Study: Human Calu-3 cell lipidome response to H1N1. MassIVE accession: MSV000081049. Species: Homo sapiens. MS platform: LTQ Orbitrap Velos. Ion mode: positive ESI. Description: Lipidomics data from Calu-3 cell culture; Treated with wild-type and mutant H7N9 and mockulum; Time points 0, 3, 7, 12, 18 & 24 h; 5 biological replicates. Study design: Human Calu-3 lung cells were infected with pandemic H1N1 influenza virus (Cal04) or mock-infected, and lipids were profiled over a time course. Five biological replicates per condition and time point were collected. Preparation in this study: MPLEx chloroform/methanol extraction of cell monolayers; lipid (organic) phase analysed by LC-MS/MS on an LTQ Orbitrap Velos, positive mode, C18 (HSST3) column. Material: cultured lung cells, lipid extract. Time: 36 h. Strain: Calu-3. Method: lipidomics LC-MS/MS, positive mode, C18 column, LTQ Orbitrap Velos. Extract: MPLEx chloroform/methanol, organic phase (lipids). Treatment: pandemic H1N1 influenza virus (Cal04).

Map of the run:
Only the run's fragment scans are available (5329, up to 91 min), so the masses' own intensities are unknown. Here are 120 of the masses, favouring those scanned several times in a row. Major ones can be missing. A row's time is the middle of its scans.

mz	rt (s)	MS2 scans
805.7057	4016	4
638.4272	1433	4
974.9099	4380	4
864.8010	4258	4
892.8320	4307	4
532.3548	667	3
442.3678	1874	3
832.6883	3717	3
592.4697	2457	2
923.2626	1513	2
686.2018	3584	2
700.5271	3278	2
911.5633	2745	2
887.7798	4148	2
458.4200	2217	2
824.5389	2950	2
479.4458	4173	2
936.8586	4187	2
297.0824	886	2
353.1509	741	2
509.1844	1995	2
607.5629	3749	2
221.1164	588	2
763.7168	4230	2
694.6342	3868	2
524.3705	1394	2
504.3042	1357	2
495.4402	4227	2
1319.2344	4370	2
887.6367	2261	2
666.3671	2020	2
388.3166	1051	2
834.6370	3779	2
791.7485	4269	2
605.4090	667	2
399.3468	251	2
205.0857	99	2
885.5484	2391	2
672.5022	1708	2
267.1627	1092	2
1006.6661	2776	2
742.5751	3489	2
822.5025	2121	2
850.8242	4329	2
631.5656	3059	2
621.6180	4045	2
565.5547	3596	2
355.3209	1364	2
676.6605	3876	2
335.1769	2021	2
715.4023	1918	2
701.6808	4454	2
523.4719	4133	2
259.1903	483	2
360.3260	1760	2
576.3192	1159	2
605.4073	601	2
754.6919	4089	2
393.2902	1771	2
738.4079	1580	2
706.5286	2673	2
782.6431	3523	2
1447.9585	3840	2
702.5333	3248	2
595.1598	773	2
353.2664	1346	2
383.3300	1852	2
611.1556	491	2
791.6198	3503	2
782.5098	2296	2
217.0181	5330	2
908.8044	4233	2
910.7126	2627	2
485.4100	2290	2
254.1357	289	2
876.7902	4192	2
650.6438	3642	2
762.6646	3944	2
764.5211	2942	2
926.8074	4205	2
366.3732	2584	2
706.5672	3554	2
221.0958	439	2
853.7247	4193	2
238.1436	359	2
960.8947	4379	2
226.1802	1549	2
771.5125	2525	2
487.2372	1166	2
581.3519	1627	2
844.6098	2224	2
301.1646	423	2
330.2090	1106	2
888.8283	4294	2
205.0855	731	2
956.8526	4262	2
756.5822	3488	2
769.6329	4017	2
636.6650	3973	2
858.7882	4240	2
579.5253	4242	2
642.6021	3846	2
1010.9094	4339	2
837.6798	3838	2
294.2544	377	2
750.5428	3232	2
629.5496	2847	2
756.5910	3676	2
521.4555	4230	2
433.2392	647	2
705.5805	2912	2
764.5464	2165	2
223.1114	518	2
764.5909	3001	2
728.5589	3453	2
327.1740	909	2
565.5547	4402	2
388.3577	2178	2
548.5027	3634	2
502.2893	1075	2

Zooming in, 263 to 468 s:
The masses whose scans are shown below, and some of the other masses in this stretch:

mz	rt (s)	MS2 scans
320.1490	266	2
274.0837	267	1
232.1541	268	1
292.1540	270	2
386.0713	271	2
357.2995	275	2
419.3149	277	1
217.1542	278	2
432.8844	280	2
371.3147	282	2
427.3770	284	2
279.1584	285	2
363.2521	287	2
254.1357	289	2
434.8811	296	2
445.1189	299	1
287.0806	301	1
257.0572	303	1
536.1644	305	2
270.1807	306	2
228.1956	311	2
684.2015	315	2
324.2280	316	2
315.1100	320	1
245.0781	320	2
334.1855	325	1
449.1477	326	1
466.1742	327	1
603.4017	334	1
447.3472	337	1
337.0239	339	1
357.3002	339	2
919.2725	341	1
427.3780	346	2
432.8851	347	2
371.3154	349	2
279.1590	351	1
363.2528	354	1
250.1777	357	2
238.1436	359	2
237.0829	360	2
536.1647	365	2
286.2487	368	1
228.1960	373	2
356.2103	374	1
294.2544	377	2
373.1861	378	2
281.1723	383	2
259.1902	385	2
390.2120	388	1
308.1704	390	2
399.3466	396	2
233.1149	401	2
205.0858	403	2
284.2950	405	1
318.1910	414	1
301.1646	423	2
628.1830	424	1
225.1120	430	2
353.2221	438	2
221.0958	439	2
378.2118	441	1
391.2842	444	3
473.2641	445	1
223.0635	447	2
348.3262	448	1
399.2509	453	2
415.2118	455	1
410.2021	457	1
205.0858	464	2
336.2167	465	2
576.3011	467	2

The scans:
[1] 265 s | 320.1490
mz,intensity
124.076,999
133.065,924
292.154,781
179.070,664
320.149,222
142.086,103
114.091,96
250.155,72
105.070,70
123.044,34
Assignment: The ion is C17H22NO5+. Estimated probability 0.98.
Assigned peaks:
- 320.149: C17H22NO5+ precursor
- 292.154: C16H22NO4+ (loss of CO)
- 179.070: C10H11O3+ (loss of C7H11NO2)
- 142.086: C7H12NO2+ (loss of C10H10O3)
- 133.065: C9H9O+ (loss of C8H13NO4)
- 124.076: C7H10NO+ (loss of C10H12O4)
- 114.091: C6H12NO+
- 105.070: C8H9+

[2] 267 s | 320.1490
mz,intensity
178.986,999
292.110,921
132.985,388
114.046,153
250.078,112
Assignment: The ion is C17H22NO5+. A better scan would help confirm this. Much of the strong signal is not assigned to this ion.

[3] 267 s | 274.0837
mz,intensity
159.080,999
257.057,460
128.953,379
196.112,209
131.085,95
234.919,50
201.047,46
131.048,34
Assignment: Tentative composition C11H17NO5P+. Estimated probability 0.50.
Assigned peaks:
- 257.057: C11H14O5P+ (loss of NH3)
- 131.085: C10H11+ (loss of CH6NO5P)

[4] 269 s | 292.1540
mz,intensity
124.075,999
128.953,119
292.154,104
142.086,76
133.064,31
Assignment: Tentative composition C16H22NO4+. Estimated probability 0.60.
Assigned peaks:
- 292.154: C16H22NO4+ precursor
- 142.086: C7H12NO2+ (loss of C9H10O2)
- 124.075: C7H10NO+ (loss of C9H12O3)

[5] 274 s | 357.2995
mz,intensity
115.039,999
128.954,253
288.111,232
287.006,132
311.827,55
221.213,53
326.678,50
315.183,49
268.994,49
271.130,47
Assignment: Likely formula C21H40O4 ([M+H]+, ion C21H41O4+). A better scan would help confirm this. Estimated probability 0.90.
Assigned peaks:
- 115.039: C5H7O3+

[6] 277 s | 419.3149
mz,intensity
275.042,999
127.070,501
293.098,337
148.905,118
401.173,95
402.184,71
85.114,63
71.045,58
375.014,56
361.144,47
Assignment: Tentative composition C26H43O4+. A better scan would help confirm this. Much of the strong signal is not assigned to this ion.

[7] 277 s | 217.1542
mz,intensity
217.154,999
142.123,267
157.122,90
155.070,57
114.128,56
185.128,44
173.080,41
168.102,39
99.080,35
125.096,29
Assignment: Tentative composition C10H21N2O3+. Estimated probability 0.69.
Assigned peaks:
- 217.154: C10H21N2O3+ precursor
- 185.128: C9H17N2O2+ (loss of CH4O)
- 168.102: C9H14NO2+
- 157.122: C9H17O2+ (loss of CH4N2O)
- 142.123: C8H16NO+ (loss of C2H5NO2)
- 125.096: C8H13O+ (loss of C2H8N2O2)
- 114.128: C7H16N+ (loss of C3H5NO3)
- 99.080: C6H11O+ (loss of C4H10N2O2)

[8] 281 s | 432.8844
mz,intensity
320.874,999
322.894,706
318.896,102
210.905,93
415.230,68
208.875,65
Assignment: Reads as inorganic or metal-containing ion. Estimated probability 0.65.

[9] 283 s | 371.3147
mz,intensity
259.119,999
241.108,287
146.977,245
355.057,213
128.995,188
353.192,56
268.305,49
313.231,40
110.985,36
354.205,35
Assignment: Tentative composition C22H43O4+. A better scan would help confirm this. Much of the strong signal is not assigned to this ion.

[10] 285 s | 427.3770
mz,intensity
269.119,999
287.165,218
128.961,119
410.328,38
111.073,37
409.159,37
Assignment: The ion is C26H51O4+. A better scan would help confirm this. Much of the strong signal is not assigned to this ion.

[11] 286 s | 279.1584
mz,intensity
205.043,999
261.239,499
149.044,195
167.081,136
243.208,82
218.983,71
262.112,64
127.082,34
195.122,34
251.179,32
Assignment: The ion is C16H23O4+. A better scan would help confirm this. Much of the strong signal is not assigned to this ion.

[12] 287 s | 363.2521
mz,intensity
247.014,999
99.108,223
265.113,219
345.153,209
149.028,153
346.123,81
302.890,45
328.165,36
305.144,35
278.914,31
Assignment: The ion is C22H35O4+. A better scan would help confirm this. Much of the strong signal is not assigned to this ion.

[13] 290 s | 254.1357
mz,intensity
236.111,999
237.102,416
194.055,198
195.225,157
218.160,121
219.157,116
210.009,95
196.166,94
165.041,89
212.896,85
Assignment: Tentative composition C11H21NNaO4+. Another ion of the same compound would help confirm this. Much of the strong signal is not assigned to this ion.

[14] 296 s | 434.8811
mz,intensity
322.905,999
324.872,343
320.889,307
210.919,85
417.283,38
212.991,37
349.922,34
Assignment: Reads as inorganic or metal-containing ion. Estimated probability 0.80.

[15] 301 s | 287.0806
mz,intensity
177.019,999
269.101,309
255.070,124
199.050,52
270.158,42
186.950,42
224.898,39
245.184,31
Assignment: Tentative composition C9H21O6P2+. A better scan would help confirm this. Much of the strong signal is not assigned to this ion.

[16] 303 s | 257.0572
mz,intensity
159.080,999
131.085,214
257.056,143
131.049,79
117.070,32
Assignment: Precursor loses H3PO4 to 159.080. Candidate ion formulas, none certain: C11H14O5P+ 0.73; C12H14ClO4+ 0.14; C13H14KO3+ 0.13. The first would be C11H13O5P as [M+H]+. If C11H14O5P+: fragments: 159.080 C11H11O+, 131.085 C10H11+, 131.049 C9H7O+.

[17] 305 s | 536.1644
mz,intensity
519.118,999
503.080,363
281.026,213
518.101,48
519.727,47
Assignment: Reads as siloxane background ion. A better scan would help confirm this. Estimated probability 0.93.

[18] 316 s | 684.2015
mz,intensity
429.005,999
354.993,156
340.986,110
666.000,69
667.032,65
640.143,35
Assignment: Reads as siloxane background ion. A better scan would help confirm this. Estimated probability 0.93.

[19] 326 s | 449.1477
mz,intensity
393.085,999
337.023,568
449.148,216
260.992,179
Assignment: Tentative composition C19H31O8P2+. A better scan would help confirm this. Estimated probability 0.69.
Ranked candidates for C19H30O8P2 [M+H]+:
- CC(C)(C)c1ccc(OP2(=O)OCC3(COP(=O)(O)OC3)CO2)c(C(C)(C)C)c1 (0.32)
- other (0.68)
Assigned peaks:
- 449.148: C19H31O8P2+ precursor
- 393.085: C15H23O8P2+ (loss of C4H8)
- 337.023: C11H15O8P2+ (loss of C8H16)
- 260.992: C5H11O8P2+ (loss of C14H20)

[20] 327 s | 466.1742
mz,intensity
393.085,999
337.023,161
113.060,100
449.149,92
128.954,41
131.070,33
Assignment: By mass alone: 113.060 C6H9O2+. Candidate ion formulas, none certain: C28H24N3O4+ 0.35; C22H29ClN3O6+ 0.09.

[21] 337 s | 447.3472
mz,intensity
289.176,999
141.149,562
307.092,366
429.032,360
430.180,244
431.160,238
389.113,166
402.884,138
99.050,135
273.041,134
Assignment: Tentative composition C28H47O4+. Much of the strong signal is not assigned to this ion.

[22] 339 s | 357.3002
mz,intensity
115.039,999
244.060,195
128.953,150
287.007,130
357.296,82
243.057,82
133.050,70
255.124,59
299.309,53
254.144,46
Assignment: Likely formula C21H40O4 ([M+H]+, ion C21H41O4+). Estimated probability 0.96.
Assigned peaks:
- 357.296: C21H41O4+ precursor
- 133.050: C5H9O4+
- 115.039: C5H7O3+

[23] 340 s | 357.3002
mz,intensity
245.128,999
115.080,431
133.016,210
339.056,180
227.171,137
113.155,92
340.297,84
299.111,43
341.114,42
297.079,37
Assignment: The ion is C21H41O4+. A better scan would help confirm this. Much of the strong signal is not assigned to this ion.

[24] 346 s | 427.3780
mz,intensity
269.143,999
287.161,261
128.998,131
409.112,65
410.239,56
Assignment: The ion is C26H51O4+. A better scan would help confirm this. Much of the strong signal is not assigned to this ion.

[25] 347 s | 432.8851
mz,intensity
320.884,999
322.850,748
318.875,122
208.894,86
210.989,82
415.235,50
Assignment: Reads as inorganic or metal-containing ion. A better scan would help confirm this. Estimated probability 0.78.

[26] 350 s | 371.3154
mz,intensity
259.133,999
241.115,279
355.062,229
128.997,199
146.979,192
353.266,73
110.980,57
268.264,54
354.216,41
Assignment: The ion is C22H43O4+. A better scan would help confirm this. Much of the strong signal is not assigned to this ion.

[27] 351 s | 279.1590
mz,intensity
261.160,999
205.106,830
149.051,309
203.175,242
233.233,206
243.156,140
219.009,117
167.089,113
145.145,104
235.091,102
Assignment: The ion is C16H23O4+. A better scan would help confirm this. Much of the strong signal is not assigned to this ion.

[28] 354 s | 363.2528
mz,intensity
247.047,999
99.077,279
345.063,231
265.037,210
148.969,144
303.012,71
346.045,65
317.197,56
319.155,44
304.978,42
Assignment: The ion is C22H35O4+. A better scan would help confirm this. Much of the strong signal is not assigned to this ion.

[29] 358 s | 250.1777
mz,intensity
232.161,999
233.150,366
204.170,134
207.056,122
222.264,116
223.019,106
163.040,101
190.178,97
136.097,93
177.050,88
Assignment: The ion is C13H25NNaO2+. Another ion of the same compound would help confirm this. Much of the strong signal is not assigned to this ion.

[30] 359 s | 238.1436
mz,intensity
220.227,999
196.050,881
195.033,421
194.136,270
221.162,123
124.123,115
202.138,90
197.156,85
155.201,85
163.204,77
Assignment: Tentative composition C13H20NO3+. Much of the strong signal is not assigned to this ion.

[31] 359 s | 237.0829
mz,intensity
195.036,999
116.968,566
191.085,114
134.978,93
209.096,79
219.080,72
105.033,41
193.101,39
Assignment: Reads as inorganic or metal-containing ion. A better scan would help confirm this. Estimated probability 0.91.

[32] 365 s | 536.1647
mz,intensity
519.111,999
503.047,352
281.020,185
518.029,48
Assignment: Reads as siloxane background ion. A better scan would help confirm this. Estimated probability 0.93.

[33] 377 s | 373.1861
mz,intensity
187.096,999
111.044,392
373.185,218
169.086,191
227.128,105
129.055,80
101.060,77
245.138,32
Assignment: The ion is C18H29O8+. Estimated probability 0.96.
Assigned peaks:
- 373.185: C18H29O8+ precursor
- 227.128: C12H19O4+ (loss of C6H10O4)
- 187.096: C9H15O4+ (loss of C9H14O4)
- 169.086: C9H13O3+
- 129.055: C6H9O3+
- 111.044: C6H7O2+
- 101.060: C5H9O2+

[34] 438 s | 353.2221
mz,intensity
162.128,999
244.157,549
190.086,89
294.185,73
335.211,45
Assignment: The ion is C22H29N2O2+. Estimated probability 1.00.
Assigned peaks:
- 335.211: C22H27N2O+ (loss of H2O)
- 294.185: C20H24NO+ (loss of C2H5NO)
- 244.157: C15H20N2O+•
- 190.086: C11H12NO2+ (loss of C11H17N)
- 162.128: C11H16N+ (loss of C11H13NO2)

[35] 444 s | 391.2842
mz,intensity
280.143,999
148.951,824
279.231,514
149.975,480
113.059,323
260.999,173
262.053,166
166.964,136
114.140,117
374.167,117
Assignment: Tentative composition C24H39O4+. Much of the strong signal is not assigned to this ion.

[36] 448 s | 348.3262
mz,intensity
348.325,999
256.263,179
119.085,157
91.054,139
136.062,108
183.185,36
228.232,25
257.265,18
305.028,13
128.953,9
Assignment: Tentative composition C23H42NO+. Estimated probability 0.51.
Assigned peaks:
- 348.325: C23H42NO+ precursor
- 256.263: C16H34NO+ (loss of C7H8)
- 228.232: C14H30NO+ (loss of C9H12)
- 119.085: C9H11+
- 91.054: C7H7+

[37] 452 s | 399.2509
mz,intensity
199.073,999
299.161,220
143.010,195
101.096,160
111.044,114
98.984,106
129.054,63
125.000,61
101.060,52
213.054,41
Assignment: Tentative: Tri(butoxyethyl)phosphate (C18H39O7P, [M+H]+), CCCCOCCOP(=O)(OCCOCCCC)OCCOCCCC, or a close isomer.
Assigned peaks:
- 299.161: C12H28O6P+ (loss of C6H12O)
- 199.073: C6H16O5P+
- 143.010: C2H8O5P+
- 125.000: C2H6O4P+
- 101.096: C6H13O+
- 98.984: H4O4P+

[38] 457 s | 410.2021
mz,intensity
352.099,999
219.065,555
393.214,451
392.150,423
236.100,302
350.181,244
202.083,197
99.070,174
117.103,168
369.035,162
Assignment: Precursor loses C2H4O2 to 350.181.

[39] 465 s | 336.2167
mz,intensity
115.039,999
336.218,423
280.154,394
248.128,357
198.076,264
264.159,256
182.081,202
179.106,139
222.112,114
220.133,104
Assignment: Likely formula C19H29NO4 ([M+H]+, ion C19H30NO4+). Estimated probability 0.88.
Ranked candidates for C19H29NO4 [M+H]+:
- methyl 4-(3,5-ditert-butyl-4-hydroxyanilino)-4-oxobutanoate, COC(=O)CCC(=O)Nc1cc(C(C)(C)C)c(O)c(C(C)(C)C)c1 (0.36)
- other (0.64)
Assigned peaks:
- 336.218: C19H30NO4+ precursor
- 280.154: C15H22NO4+ (loss of C4H8)
- 264.159: C15H22NO3+ (loss of C4H8O)
- 248.128: C14H18NO3+ (loss of C5H12O)
- 222.112: C12H16NO3+ (loss of C7H14O)
- 220.133: C13H18NO2+ (loss of C6H12O2)
- 198.076: C9H12NO4+ (loss of C10H18)
- 182.081: C9H12NO3+ (loss of C10H18O)
- 179.106: C11H15O2+ (loss of C8H15NO2)
- 115.039: C5H7O3+

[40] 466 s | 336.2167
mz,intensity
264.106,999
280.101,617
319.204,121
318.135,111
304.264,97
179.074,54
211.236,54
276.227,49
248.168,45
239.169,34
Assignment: The ion is C19H30NO4+. A better scan would help confirm this. Much of the strong signal is not assigned to this ion.

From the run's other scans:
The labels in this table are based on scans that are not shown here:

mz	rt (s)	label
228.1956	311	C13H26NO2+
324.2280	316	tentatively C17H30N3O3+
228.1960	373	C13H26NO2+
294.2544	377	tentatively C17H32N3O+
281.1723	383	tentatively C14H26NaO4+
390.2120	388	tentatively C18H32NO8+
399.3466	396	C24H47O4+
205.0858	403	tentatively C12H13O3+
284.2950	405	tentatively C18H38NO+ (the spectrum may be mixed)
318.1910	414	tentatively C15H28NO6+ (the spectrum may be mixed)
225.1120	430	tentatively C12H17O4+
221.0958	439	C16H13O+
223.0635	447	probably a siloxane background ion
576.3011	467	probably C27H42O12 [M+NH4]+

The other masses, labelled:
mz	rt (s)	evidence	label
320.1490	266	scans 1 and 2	C17H22NO5+
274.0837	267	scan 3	tentatively C11H17NO5P+
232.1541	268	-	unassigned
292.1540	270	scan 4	tentatively C16H22NO4+
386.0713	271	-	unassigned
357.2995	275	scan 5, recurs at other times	probably C21H40O4 [M+H]+ (perhaps background, or a peak's tail)
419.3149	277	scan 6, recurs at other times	tentatively C26H43O4+ (the spectrum may be mixed) (perhaps background, or a peak's tail)
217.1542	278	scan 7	tentatively C10H21N2O3+
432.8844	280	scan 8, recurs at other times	probably an inorganic or metal-containing ion (perhaps background, or a peak's tail)
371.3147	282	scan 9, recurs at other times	tentatively C22H43O4+ (the spectrum may be mixed) (perhaps background, or a peak's tail)
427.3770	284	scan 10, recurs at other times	probably C26H51O4+ (the spectrum may be mixed) (perhaps background, or a peak's tail)
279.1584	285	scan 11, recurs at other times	probably C16H23O4+ (the spectrum may be mixed) (perhaps background, or a peak's tail)
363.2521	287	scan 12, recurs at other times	probably C22H35O4+ (the spectrum may be mixed) (perhaps background, or a peak's tail)
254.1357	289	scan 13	tentatively C11H21NNaO4+ (the spectrum may be mixed)
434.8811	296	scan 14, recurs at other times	probably an inorganic or metal-containing ion (perhaps background, or a peak's tail)
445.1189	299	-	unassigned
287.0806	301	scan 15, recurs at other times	tentatively C9H21O6P2+ (the spectrum may be mixed) (perhaps background, or a peak's tail)
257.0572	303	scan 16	unassigned
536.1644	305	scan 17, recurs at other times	probably a siloxane background ion (perhaps background, or a peak's tail)
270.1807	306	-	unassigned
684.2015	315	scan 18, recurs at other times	probably a siloxane background ion (perhaps background, or a peak's tail)
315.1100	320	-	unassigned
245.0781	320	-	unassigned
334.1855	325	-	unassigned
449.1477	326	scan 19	tentatively C19H31O8P2+
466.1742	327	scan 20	unassigned
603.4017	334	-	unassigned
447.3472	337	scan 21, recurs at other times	tentatively C28H47O4+ (the spectrum may be mixed) (perhaps background, or a peak's tail)
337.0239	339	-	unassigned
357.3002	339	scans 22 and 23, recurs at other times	probably C21H40O4 [M+H]+ (perhaps background, or a peak's tail)
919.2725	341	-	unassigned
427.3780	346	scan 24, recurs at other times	probably C26H51O4+ (the spectrum may be mixed) (perhaps background, or a peak's tail)
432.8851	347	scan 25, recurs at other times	probably an inorganic or metal-containing ion (perhaps background, or a peak's tail)
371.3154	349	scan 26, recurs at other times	probably C22H43O4+ (the spectrum may be mixed) (perhaps background, or a peak's tail)
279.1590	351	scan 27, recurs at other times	probably C16H23O4+ (the spectrum may be mixed) (perhaps background, or a peak's tail)
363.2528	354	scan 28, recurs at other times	probably C22H35O4+ (the spectrum may be mixed) (perhaps background, or a peak's tail)
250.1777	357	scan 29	probably C13H25NNaO2+ (the spectrum may be mixed)
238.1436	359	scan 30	tentatively C13H20NO3+ (the spectrum may be mixed)
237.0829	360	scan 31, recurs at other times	probably an inorganic or metal-containing ion (perhaps background, or a peak's tail)
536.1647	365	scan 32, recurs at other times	probably a siloxane background ion (perhaps background, or a peak's tail)
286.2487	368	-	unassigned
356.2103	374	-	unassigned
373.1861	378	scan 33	C18H29O8+
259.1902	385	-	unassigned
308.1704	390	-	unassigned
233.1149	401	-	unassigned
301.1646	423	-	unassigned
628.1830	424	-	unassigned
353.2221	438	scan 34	C22H29N2O2+
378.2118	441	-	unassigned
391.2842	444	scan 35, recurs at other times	tentatively C24H39O4+ (the spectrum may be mixed) (perhaps background, or a peak's tail)
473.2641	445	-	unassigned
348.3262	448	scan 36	tentatively C23H42NO+
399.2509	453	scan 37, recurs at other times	tentatively Tri(butoxyethyl)phosphate or an isomer, C18H39O7P [M+H]+, usually a lab contaminant (perhaps background, or a peak's tail)
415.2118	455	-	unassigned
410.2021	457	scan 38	unassigned
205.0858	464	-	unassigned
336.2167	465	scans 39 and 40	probably C19H29NO4 [M+H]+